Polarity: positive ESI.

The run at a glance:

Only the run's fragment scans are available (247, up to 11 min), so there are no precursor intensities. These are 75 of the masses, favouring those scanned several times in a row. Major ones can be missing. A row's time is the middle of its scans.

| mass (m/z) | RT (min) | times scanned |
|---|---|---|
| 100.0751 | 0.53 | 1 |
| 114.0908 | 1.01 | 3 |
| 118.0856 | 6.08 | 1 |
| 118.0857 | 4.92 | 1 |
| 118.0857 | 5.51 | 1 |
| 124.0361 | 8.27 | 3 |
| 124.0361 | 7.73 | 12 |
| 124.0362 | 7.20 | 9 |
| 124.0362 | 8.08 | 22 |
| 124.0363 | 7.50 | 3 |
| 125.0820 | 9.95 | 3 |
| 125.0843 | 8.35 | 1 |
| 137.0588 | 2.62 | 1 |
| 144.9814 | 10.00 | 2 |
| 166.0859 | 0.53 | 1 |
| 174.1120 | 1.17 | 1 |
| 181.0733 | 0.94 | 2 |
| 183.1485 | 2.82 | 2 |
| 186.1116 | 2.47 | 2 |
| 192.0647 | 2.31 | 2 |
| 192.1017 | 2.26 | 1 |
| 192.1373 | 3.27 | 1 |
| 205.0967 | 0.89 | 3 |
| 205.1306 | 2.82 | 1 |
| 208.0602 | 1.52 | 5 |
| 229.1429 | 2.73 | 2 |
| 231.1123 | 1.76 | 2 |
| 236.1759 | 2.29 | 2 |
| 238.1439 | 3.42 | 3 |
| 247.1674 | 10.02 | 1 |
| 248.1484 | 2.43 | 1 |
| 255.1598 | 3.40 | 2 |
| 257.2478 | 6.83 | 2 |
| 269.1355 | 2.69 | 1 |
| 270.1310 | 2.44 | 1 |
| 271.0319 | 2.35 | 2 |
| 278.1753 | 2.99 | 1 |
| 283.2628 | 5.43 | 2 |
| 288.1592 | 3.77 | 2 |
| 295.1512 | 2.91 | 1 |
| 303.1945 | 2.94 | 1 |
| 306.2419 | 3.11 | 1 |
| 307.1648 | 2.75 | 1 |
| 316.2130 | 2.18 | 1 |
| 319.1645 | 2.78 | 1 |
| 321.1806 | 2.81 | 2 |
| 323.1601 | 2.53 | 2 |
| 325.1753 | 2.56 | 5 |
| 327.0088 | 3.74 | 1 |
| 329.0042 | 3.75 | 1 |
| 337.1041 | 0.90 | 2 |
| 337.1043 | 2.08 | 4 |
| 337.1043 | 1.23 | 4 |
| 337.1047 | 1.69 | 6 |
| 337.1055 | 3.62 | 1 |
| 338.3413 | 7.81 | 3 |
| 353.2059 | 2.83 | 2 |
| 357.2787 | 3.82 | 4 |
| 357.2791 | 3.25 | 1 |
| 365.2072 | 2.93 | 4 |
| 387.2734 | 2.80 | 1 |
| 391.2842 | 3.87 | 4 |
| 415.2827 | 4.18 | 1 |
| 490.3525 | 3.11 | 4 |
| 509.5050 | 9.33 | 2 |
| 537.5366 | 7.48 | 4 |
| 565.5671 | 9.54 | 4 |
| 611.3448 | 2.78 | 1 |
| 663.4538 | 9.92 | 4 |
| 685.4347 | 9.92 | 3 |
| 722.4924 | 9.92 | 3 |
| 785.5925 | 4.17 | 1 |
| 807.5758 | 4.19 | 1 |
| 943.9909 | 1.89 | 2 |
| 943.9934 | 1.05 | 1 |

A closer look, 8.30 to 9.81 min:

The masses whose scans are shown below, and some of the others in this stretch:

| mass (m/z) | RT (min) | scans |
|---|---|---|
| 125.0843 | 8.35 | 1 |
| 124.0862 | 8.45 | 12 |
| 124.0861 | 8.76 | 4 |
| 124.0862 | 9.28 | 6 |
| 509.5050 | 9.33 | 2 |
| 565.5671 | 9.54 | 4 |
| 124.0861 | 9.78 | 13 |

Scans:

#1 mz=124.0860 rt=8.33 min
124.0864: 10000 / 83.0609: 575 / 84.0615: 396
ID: Composition C6H10N3+; not identified further. A better scan would help confirm this. Confidence 0.95.

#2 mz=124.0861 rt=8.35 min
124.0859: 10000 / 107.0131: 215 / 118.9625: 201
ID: Tentative composition C6H10N3+. A better scan would help confirm this.

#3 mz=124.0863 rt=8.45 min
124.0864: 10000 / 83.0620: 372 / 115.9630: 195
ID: Tentative composition C6H10N3+. A better scan would help confirm this.

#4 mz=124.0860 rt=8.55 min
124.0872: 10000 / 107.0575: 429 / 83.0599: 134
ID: Composition C6H10N3+; not identified further. A better scan would help confirm this.

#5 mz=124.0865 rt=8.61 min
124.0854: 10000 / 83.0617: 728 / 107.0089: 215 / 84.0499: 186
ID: Composition C6H10N3+; not identified further. A better scan would help confirm this.

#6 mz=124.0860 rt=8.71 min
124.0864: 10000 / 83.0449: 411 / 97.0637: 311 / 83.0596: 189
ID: Composition C6H10N3+; not identified further. A better scan would help confirm this. Confidence 0.94.

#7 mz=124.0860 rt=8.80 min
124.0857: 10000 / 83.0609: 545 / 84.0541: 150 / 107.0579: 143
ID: Tentative composition C6H10N3+. A better scan would help confirm this. Confidence 0.87.

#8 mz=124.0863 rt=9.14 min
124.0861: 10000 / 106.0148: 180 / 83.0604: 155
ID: Composition C6H10N3+; not identified further. A better scan would help confirm this.

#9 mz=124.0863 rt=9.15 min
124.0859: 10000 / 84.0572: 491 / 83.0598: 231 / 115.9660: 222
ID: Composition C6H10N3+; not identified further. A better scan would help confirm this.

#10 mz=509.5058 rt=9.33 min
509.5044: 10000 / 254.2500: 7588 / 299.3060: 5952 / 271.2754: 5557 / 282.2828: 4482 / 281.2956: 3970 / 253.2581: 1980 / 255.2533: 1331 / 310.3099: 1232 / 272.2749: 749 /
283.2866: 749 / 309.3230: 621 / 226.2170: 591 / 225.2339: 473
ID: Peaks explained: 310.3099 C20H40NO+, 299.3060 C18H39N2O+, 281.2956 C18H37N2+, 271.2754 C16H35N2O+, 226.2170 C14H28NO+, 225.2339 C14H29N2+. C32H65N2O2+; most likely C32H64N2O2 as [M+H]+. No structure assigned. Confidence 0.92. Class: Fatty Acyls.
Candidates for C32H64N2O2 [M+H]+, with the chance of each:
  N-[2-(tetradecanoylamino)ethyl]hexadecanamide, CCCCCCCCCCCCCCCC(=O)NCCNC(=O)CCCCCCCCCCCCC, p=50%
  none of these, p=50%

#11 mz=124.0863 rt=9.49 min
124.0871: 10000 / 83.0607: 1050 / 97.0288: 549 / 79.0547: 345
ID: Tentative composition C6H10N3+. Confidence 0.83.

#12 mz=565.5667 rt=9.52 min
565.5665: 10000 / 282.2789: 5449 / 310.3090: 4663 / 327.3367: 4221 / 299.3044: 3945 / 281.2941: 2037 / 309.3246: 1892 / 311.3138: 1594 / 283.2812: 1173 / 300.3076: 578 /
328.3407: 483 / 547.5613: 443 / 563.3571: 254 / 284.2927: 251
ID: Peaks explained: 327.3367 C20H43N2O+, 310.3090 C20H40NO+, 309.3246 C20H41N2+, 299.3044 C18H39N2O+, 282.2789 C18H36NO+, 281.2941 C18H37N2+. Likely N-[2-(hexadecanoylamino)ethyl]octadecanamide, CCCCCCCCCCCCCCCCCC(=O)NCCNC(=O)CCCCCCCCCCCCCCC or a close isomer (C36H72N2O2, [M+H]+). Confidence 0.72.

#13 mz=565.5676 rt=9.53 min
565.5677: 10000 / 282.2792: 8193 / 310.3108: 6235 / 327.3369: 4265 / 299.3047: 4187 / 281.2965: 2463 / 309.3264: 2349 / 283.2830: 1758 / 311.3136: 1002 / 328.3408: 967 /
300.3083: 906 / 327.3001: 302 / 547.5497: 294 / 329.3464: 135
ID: Assigned product ions: 327.3369 C20H43N2O+, 310.3108 C20H40NO+, 299.3047 C18H39N2O+, 282.2792 C18H36NO+. Likely N-[2-(hexadecanoylamino)ethyl]octadecanamide, CCCCCCCCCCCCCCCCCC(=O)NCCNC(=O)CCCCCCCCCCCCCCC or a close isomer (C36H72N2O2, [M+H]+). Confidence 0.73. Class: Fatty Acyls.

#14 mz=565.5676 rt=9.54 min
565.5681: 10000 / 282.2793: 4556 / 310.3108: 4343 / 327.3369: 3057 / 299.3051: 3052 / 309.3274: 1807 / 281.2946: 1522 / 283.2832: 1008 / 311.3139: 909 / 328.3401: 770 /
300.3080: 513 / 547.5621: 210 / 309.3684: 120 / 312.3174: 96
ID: Assigned product ions: 310.3108 C20H40NO+, 282.2793 C18H36NO+. Likely N-[2-(hexadecanoylamino)ethyl]octadecanamide, CCCCCCCCCCCCCCCCCC(=O)NCCNC(=O)CCCCCCCCCCCCCCC or a close isomer (C36H72N2O2, [M+H]+). Confidence 0.73. Class: Fatty Acyls.

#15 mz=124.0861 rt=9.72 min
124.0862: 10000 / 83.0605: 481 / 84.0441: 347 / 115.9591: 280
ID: Composition C6H10N3+; not identified further. A better scan would help confirm this.

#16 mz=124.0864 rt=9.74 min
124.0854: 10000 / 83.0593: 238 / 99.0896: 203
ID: Composition C6H10N3+; not identified further. A better scan would help confirm this. Confidence 0.95.

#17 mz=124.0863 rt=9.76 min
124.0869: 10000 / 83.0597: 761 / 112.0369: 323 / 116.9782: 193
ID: Tentative composition C6H10N3+. Confidence 0.84.

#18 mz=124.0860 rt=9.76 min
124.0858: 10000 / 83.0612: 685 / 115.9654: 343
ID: Tentative composition C6H10N3+. A better scan would help confirm this. Confidence 0.82.

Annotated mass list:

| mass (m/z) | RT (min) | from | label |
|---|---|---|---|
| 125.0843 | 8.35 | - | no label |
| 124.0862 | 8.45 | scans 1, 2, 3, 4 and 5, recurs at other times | probably C6H10N3+ (perhaps background, or a peak's tail) |
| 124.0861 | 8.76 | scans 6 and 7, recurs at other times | probably C6H10N3+ (perhaps background, or a peak's tail) |
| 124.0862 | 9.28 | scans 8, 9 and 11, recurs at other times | probably C6H10N3+ (perhaps background, or a peak's tail) |
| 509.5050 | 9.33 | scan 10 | probably C32H64N2O2 [M+H]+ |
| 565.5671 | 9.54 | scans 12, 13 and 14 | likely N-[2-(hexadecanoylamino)ethyl]octadecanamide or an isomer, C36H72N2O2 [M+H]+, usually a lab contaminant |
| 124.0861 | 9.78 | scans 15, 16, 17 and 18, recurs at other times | probably C6H10N3+ (perhaps background, or a peak's tail) |